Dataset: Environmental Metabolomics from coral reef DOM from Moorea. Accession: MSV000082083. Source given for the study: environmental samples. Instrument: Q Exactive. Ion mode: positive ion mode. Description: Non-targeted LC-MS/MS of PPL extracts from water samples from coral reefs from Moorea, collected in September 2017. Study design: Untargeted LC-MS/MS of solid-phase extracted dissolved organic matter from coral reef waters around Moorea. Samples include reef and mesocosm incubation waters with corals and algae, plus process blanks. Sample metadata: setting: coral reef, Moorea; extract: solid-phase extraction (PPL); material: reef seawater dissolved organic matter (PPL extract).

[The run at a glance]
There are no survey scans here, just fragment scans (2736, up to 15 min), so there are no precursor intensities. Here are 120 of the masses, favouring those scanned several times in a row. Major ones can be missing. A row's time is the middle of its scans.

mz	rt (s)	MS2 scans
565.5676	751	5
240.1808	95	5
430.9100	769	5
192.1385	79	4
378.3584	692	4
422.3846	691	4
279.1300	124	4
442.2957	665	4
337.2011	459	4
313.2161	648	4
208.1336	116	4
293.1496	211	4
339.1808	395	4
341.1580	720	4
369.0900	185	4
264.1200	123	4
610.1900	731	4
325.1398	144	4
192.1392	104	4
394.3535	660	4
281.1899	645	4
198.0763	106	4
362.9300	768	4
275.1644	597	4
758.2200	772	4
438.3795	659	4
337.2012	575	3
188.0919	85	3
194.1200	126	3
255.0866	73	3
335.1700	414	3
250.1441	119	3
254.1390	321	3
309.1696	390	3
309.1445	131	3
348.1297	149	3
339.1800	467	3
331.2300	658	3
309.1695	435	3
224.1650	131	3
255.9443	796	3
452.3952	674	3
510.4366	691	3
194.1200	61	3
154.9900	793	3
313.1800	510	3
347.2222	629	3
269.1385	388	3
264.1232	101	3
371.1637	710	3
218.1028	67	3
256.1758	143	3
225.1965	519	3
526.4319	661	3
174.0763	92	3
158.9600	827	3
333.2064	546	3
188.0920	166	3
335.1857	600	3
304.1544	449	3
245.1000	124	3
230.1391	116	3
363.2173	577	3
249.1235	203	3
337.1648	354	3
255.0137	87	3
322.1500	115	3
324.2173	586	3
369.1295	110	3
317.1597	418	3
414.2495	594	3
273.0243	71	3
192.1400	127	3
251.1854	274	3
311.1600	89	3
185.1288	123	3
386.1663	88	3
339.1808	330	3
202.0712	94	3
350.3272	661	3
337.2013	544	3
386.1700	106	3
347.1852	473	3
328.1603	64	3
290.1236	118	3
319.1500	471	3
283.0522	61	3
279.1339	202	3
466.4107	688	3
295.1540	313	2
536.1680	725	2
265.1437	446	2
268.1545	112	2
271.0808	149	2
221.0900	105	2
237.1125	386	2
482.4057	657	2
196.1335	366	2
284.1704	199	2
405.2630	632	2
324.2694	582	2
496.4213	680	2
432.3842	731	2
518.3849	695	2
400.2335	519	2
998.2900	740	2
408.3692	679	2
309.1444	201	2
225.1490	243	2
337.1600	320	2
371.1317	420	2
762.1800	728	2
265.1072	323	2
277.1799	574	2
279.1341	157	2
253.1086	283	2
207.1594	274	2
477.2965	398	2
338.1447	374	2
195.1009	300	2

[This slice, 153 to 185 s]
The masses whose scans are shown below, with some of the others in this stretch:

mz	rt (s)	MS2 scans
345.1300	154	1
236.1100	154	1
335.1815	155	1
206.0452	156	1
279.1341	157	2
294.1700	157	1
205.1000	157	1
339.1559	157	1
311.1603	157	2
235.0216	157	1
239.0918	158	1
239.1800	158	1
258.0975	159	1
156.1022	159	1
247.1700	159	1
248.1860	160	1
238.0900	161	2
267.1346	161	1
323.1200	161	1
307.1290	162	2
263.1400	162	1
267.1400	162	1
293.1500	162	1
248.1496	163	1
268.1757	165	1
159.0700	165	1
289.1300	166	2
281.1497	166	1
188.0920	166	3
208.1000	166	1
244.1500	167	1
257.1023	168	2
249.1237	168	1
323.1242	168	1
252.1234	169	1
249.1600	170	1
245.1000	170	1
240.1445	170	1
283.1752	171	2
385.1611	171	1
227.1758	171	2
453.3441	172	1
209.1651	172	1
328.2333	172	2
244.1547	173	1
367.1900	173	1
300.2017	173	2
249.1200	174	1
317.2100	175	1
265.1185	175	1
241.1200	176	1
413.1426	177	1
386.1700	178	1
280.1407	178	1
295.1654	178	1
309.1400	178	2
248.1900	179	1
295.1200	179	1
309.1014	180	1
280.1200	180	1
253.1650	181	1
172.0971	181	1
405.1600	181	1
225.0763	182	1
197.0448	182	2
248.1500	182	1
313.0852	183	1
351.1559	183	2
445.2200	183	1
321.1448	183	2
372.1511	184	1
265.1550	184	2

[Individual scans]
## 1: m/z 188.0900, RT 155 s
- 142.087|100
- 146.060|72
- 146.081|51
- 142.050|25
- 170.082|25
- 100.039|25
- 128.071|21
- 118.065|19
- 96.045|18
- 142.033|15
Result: C8H14NO4+; most likely C8H13NO4 as [M+H]+. No structure assigned. Estimated probability 0.90.
Assigned peaks:
170.082 = C8H12NO3+ (loss of H2O)
146.081 = C6H12NO3+ (loss of C2H2O)
142.087 = C7H12NO2+ (loss of CH2O2)
142.050 = C6H8NO3+ (loss of C2H6O)
128.071 = C6H10NO2+ (loss of C2H4O2)
100.039 = C4H6NO2+ (loss of C4H8O2)
96.045 = C5H6NO+ (loss of C3H8O3)

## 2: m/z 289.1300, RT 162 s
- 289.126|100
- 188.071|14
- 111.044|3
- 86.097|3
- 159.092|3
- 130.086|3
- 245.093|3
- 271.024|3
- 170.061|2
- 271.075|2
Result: By mass alone: 159.092 C10H11N2+, 130.086 C6H12NO2+, 111.044 C6H7O2+, 86.097 C5H12N+. Tentative formulas, best first: C14H17N4O3+ 0.47.

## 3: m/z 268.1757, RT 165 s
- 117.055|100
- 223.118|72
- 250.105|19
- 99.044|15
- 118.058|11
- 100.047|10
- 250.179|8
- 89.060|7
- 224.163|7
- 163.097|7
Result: C11H26NO6+; most likely C11H22O6 as [M+NH4]+. No structure assigned. Estimated probability 0.94. Class: Carboxylic acids and derivatives.
Candidates for C11H22O6 [M+NH4]+, with the chance of each:
0.11 methyl 2-[2-[2-(2-ethoxyethoxy)ethoxy]ethoxy]acetate, CCOCCOCCOCCOCC(=O)OC
0.89 not listed
Assigned peaks:
223.118 = C9H19O6+ (loss of C2H7N)
163.097 = C7H15O4+
117.055 = C5H9O3+
99.044 = C5H7O2+
89.060 = C4H9O2+

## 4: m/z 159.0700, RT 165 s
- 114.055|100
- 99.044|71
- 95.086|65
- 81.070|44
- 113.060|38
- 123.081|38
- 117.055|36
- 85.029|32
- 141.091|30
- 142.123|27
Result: Reads as inorganic or metal-containing ion. This scan alone may not settle the call. Estimated probability 0.78.

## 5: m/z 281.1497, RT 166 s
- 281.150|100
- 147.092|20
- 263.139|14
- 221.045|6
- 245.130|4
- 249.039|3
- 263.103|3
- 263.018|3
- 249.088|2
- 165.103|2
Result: C14H21N2O4+; most likely C14H20N2O4 as [M+H]+. No structure assigned. Estimated probability 0.78.
Assigned peaks:
281.150 = C14H21N2O4+ precursor
263.139 = C14H19N2O3+ (loss of H2O)
165.103 = C9H13N2O+
147.092 = C9H11N2+

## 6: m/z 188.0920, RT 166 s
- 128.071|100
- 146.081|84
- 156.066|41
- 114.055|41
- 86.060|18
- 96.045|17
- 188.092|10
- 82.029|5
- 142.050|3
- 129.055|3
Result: Composition C8H14NO4+; not identified further. Estimated probability 1.00.
Assigned peaks:
188.092 = C8H14NO4+ precursor
156.066 = C7H10NO3+ (loss of CH4O)
146.081 = C6H12NO3+ (loss of C2H2O)
128.071 = C6H10NO2+ (loss of C2H4O2)
114.055 = C5H8NO2+ (loss of C3H6O2)
96.045 = C5H6NO+ (loss of C3H8O3)
86.060 = C4H8NO+
82.029 = C4H4NO+

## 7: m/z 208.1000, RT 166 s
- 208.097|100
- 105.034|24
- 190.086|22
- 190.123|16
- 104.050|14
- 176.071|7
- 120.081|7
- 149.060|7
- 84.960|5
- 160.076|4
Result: C11H14NO3+; most likely C11H13NO3 as [M+H]+. No structure assigned. Estimated probability 0.83.
Assigned peaks:
208.097 = C11H14NO3+ precursor
190.086 = C11H12NO2+ (loss of H2O)
176.071 = C10H10NO2+ (loss of CH4O)
160.076 = C10H10NO+ (loss of CH4O2)
149.060 = C9H9O2+ (loss of C2H5NO)
120.081 = C8H10N+ (loss of C3H4O3)
105.034 = C7H5O+
104.050 = C7H6N+

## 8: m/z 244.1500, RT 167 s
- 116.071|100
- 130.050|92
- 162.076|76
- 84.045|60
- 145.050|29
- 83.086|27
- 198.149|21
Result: By mass alone: 84.045 C4H6NO+, 83.086 C6H11+.

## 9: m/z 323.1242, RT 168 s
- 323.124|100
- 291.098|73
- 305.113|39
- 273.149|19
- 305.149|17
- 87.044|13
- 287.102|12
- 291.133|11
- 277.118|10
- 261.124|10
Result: Composition C15H19N2O6+; not identified further. This scan alone may not settle the call. Estimated probability 0.98.
Assigned peaks:
323.124 = C15H19N2O6+ precursor
305.113 = C15H17N2O5+ (loss of H2O)
291.098 = C14H15N2O5+ (loss of CH4O)
287.102 = C15H15N2O4+ (loss of 2 H2O)
261.124 = C14H17N2O3+ (loss of CH2O3)
87.044 = C4H7O2+

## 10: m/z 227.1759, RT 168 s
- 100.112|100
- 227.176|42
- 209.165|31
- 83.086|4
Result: Composition C12H23N2O2+; not identified further. Estimated probability 1.00.
Assigned peaks:
227.176 = C12H23N2O2+ precursor
209.165 = C12H21N2O+ (loss of H2O)
100.112 = C6H14N+

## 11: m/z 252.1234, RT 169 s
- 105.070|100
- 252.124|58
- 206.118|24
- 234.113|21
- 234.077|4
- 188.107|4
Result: C13H18NO4+; most likely C13H17NO4 as [M+H]+. No structure assigned. Estimated probability 0.99. Class: Carboxylic acids and derivatives.
Candidates for C13H17NO4 [M+H]+, with the chance of each:
0.10 2-(2-phenylethylamino)pentanedioic acid, O=C(O)CCC(NCCc1ccccc1)C(=O)O (in silico)
0.90 not listed
Assigned peaks:
252.124 = C13H18NO4+ precursor
234.113 = C13H16NO3+ (loss of H2O)
206.118 = C12H16NO2+ (loss of CH2O2)
105.070 = C8H9+

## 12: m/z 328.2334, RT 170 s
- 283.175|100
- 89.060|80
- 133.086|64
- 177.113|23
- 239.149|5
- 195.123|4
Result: Tentatively CCOCCOCCOCCOCCOCCOCCO (C14H30O7, [M+NH4]+). Estimated probability 0.63. Class: Organooxygen compounds.
Candidates for C14H30O7 [M+NH4]+, with the chance of each:
0.63 CCOCCOCCOCCOCCOCCOCCO
0.37 not listed
Assigned peaks:
283.175 = C12H27O7+ (loss of C2H7N)
239.149 = C10H23O6+ (loss of C4H11NO)
195.123 = C8H19O5+
177.113 = C8H17O4+
133.086 = C6H13O3+
89.060 = C4H9O2+

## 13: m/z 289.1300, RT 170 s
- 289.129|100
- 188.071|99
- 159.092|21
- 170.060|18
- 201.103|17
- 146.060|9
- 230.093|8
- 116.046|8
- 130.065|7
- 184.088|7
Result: C14H17N4O3+; most likely C14H16N4O3 as [M+H]+. No structure assigned. Estimated probability 0.95. Class: Carboxylic acids and derivatives.
Assigned peaks:
289.129 = C14H17N4O3+ precursor
230.093 = C12H12N3O2+ (loss of C2H5NO)
201.103 = C12H13N2O+ (loss of C2H4N2O2)
188.071 = C11H10NO2+
184.088 = C11H10N3+
170.060 = C11H8NO+
159.092 = C10H11N2+
146.060 = C9H8NO+
130.065 = C9H8N+
116.046 = C3H6N3O2+

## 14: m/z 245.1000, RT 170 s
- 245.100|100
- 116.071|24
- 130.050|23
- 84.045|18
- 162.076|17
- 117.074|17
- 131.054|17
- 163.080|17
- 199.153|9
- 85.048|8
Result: Composition C9H18NaO6+; not identified further. Another ion of the same compound would help confirm this.

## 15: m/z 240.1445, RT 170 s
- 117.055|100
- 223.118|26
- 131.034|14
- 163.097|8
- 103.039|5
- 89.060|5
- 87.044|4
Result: Composition C9H22NO6+; not identified further. Estimated probability 1.00. Class: Carboxylic acids and derivatives.
Assigned peaks:
223.118 = C9H19O6+ (loss of NH3)
163.097 = C7H15O4+ (loss of C2H7NO2)
131.034 = C5H7O4+
117.055 = C5H9O3+
103.039 = C4H7O3+
89.060 = C4H9O2+
87.044 = C4H7O2+

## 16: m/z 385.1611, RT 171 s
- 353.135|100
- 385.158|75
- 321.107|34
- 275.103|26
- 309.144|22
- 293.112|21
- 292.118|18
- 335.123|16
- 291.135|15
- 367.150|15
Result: Neutral losses: H2O to 367.150, CH4O to 353.135.

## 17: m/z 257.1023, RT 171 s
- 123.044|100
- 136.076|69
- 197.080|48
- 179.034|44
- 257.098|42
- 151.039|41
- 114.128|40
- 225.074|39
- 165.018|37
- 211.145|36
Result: Ion formula probably C12H17O6+. Estimated probability 0.87.
Candidates for C12H16O6 [M+H]+, with the chance of each:
0.05 CCOC(=O)C1(C)CC(C(=O)OC)=C(OC)C1=O
0.04 COC(=O)C1C(=O)CC(=O)C(C(=O)OC)C1(C)C
0.04 CCOC(=O)C1(C(C)=O)CCC(=O)C(C(=O)O)C1
0.87 not listed
Assigned peaks:
197.080 = C10H13O4+ (loss of C2H4O2)
179.034 = C9H7O4+
151.039 = C8H7O3+
123.044 = C7H7O2+

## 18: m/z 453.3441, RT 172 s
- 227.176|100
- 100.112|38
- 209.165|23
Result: Composition C24H45N4O4+; not identified further. Estimated probability 0.91.
Assigned peaks:
227.176 = C12H23N2O2+
209.165 = C12H21N2O+
100.112 = C6H14N+

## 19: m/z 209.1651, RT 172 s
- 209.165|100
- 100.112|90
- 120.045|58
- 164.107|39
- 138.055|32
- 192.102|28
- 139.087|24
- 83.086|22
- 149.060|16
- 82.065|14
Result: Composition C12H21N2O+; not identified further. Estimated probability 0.91.
Assigned peaks:
209.165 = C12H21N2O+ precursor
164.107 = C10H14NO+ (loss of C2H7N)
139.087 = C7H11N2O+ (loss of C5H10)
100.112 = C6H14N+
83.086 = C6H11+
82.065 = C5H8N+

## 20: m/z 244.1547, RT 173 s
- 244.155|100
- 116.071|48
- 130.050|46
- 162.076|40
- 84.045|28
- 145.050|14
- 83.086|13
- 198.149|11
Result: Composition C12H22NO4+; not identified further. Estimated probability 1.00. Class: Carboxylic acids and derivatives.
Assigned peaks:
244.155 = C12H22NO4+ precursor
198.149 = C11H20NO2+ (loss of CH2O2)
162.076 = C6H12NO4+ (loss of C6H10)
145.050 = C6H9O4+ (loss of C6H13N)
130.050 = C5H8NO3+
116.071 = C5H10NO2+
84.045 = C4H6NO+
83.086 = C6H11+

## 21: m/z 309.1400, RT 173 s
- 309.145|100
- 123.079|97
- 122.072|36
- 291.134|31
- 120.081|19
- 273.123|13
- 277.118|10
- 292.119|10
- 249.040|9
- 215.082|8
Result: By mass alone: 122.072 C6H8N3+, 120.081 C8H10N+.

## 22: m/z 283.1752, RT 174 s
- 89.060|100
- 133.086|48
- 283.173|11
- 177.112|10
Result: Putatively Hexaethylene glycol (C12H26O7, [M+H]+): OCCOCCOCCOCCOCCOCCO.
Assigned peaks:
283.173 = C12H27O7+ precursor
177.112 = C8H17O4+ from *CCOCCOCCOCCO
133.086 = C6H13O3+ from *CCOCCOCCO
89.060 = C4H9O2+ from *CCOCCO

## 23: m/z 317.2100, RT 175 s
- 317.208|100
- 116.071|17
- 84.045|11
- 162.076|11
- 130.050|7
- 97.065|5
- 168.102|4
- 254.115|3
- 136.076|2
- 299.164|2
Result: By mass alone: 116.071 C5H10NO2+, 97.065 C6H9O+, 84.045 C4H6NO+.

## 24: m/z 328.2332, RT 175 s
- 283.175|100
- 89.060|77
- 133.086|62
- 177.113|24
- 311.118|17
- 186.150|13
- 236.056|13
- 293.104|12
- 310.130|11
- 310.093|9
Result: C14H34NO7+; most likely C14H30O7 as [M+NH4]+. No structure assigned. Estimated probability 0.94. Class: Organooxygen compounds.
Assigned peaks:
283.175 = C12H27O7+ (loss of C2H7N)
177.113 = C8H17O4+
133.086 = C6H13O3+
89.060 = C4H9O2+

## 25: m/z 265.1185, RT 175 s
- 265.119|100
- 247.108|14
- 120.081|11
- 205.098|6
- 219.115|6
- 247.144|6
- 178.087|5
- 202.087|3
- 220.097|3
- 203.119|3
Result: Composition C13H17N2O4+; not identified further. Estimated probability 0.99.
Assigned peaks:
265.119 = C13H17N2O4+ precursor
247.108 = C13H15N2O3+ (loss of H2O)
220.097 = C12H14NO3+ (loss of CH3NO)
205.098 = C11H13N2O2+ (loss of C2H4O2)
203.119 = C12H15N2O+ (loss of CH2O3)
202.087 = C12H12NO2+ (loss of CH5NO2)
178.087 = C10H12NO2+ (loss of C3H5NO2)
120.081 = C8H10N+

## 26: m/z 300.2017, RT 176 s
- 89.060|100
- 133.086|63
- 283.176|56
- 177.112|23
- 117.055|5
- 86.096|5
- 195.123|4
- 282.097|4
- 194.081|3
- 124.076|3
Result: Elutes with scan 22, and together they fit one molecule, C12H26O7, as [M+H]+ there and [M+NH4]+ here. Best structure, with high confidence: Hexaethylene glycol, OCCOCCOCCOCCOCCOCCO (C12H26O7, [M+NH4]+). Estimated probability 0.92.
Candidates for C12H26O7 [M+NH4]+, with the chance of each:
0.92 Hexaethylene glycol, OCCOCCOCCOCCOCCOCCO
0.08 not listed
Assigned peaks:
283.176 = C12H27O7+ (loss of NH3)
133.086 = C6H13O3+ from *CCOCCOCCO
117.055 = C5H9O3+
89.060 = C4H9O2+ from *CCOCCO

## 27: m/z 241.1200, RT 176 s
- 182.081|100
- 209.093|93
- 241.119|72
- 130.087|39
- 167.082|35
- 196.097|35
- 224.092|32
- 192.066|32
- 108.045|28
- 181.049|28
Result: Neutral losses: NH3 to 224.092. By mass alone: 167.082 C8H11N2O2+, 130.087 C6H12NO2+, 108.045 C6H6NO+.

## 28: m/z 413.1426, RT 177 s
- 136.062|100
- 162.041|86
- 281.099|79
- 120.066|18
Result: [M+H]+ of N6-Threonylcarbamoyladenosine (C15H20N6O8); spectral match. OC(=O)C(NC(=O)Nc1ncnc2c1ncn2C1OC(CO)C(O)C1O)C(C)O. (Nucleosides, nucleotides, and analogues > Purine nucleosides).
Assigned peaks:
281.099 = C10H13N6O4+ from *n1cnc2c(NC(=O)NC(C(=O)O)C(C)O)ncnc21
162.041 = C6H4N5O+
136.062 = C5H6N5+ protonated adenine
120.066 = C4H10NO3+ from *NC(C(=O)O)C(C)O

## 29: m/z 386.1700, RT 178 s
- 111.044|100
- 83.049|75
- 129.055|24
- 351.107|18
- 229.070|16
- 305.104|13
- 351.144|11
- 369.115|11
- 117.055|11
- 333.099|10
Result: By mass alone: 129.055 C6H9O3+, 117.055 C5H9O3+, 111.044 C6H7O2+, 83.049 C5H7O+.

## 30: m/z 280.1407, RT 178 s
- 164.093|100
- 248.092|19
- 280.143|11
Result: By mass alone: 164.093 C7H10N5+. Tentative formulas, best first: C12H18N5O3+ 0.75. If right, neutral C12H17N5O3, [M+H]+.

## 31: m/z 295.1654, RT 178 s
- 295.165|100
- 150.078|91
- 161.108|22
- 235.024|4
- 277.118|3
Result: Ion formula probably C15H23N2O4+. This scan alone may not settle the call.

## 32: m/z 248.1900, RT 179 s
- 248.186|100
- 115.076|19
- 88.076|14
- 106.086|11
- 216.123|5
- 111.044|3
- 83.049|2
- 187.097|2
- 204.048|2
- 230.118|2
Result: Unknown.

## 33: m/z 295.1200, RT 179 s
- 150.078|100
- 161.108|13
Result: By mass alone: 161.108 C10H13N2+, 150.078 C6H8N5+.

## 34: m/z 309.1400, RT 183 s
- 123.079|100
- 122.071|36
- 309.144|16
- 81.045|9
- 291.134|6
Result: By mass alone: 122.071 C6H8N3+, 81.045 C4H5N2+.

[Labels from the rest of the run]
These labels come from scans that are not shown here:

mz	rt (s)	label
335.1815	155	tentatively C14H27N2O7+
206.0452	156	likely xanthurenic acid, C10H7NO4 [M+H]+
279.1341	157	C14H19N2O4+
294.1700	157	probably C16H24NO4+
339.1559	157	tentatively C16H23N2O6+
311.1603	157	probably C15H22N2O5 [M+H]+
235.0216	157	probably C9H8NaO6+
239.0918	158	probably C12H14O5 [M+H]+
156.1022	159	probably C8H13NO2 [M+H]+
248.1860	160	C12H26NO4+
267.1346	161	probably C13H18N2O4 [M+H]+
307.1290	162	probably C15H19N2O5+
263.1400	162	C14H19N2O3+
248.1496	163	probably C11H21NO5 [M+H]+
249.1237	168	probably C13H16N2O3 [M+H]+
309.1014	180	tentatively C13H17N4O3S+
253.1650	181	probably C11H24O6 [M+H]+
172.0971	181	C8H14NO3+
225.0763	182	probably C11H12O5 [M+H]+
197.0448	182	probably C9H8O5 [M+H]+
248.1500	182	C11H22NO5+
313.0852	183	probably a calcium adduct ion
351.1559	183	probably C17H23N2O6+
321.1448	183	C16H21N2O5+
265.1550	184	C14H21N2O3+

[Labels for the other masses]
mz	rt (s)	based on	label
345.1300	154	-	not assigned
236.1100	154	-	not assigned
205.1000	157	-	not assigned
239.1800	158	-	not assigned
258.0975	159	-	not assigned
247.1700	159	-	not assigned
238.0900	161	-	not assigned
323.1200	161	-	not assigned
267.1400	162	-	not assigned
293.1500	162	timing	probably [M+H-H2O]+ of the molecule that gives 311.1603 (C15H22N2O5)
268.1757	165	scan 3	probably C11H22O6 [M+NH4]+
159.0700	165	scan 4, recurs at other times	probably an inorganic or metal-containing ion (perhaps background, or a peak's tail)
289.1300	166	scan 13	probably C14H16N4O3 [M+H]+
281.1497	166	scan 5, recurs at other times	probably C14H20N2O4 [M+H]+ (perhaps background, or a peak's tail)
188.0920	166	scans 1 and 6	probably C8H13NO4 [M+H]+
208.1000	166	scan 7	probably C11H13NO3 [M+H]+
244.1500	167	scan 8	not assigned
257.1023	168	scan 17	tentatively C12H17O6+
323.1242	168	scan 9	probably C15H19N2O6+
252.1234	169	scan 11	probably C13H17NO4 [M+H]+
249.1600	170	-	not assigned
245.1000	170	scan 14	probably C9H18NaO6+
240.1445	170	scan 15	C9H22NO6+, in a PEG-type series, so probably a contaminant
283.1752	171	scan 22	putatively Hexaethylene glycol, C12H26O7 [M+H]+, usually a lab contaminant
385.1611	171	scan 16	not assigned
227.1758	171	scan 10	C12H23N2O2+
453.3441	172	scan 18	C24H45N4O4+
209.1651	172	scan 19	C12H21N2O+
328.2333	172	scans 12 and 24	tentatively CCOCCOCCOCCOCCOCCOCCO, C14H30O7 [M+NH4]+, usually a lab contaminant
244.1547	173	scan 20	C12H22NO4+
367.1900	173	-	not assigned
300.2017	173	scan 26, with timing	probably [M+NH4]+ of the molecule that gives 283.1752 (putatively Hexaethylene glycol), usually a lab contaminant
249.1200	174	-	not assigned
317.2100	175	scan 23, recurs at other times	not assigned (perhaps background, or a peak's tail)
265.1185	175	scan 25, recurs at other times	C13H17N2O4+ (perhaps background, or a peak's tail)
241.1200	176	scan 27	not assigned
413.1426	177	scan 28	putatively N6-Threonylcarbamoyladenosine, C15H20N6O8 [M+H]+
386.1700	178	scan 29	not assigned
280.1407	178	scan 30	not assigned
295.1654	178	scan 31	tentatively C15H23N2O4+
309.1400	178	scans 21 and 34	not assigned
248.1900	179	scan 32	not assigned
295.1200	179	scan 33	not assigned
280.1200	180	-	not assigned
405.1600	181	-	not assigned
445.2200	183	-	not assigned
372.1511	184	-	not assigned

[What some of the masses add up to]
- At 157 s, 2 masses probably come from one molecule, C15H22N2O5: 311.1603 [M+H]+ and 293.1500 [M+H-H2O]+.
- At 171 s, 2 masses probably come from one molecule, putatively Hexaethylene glycol (C12H26O7), usually a lab contaminant: 283.1752 [M+H]+ and 300.2017 [M+NH4]+.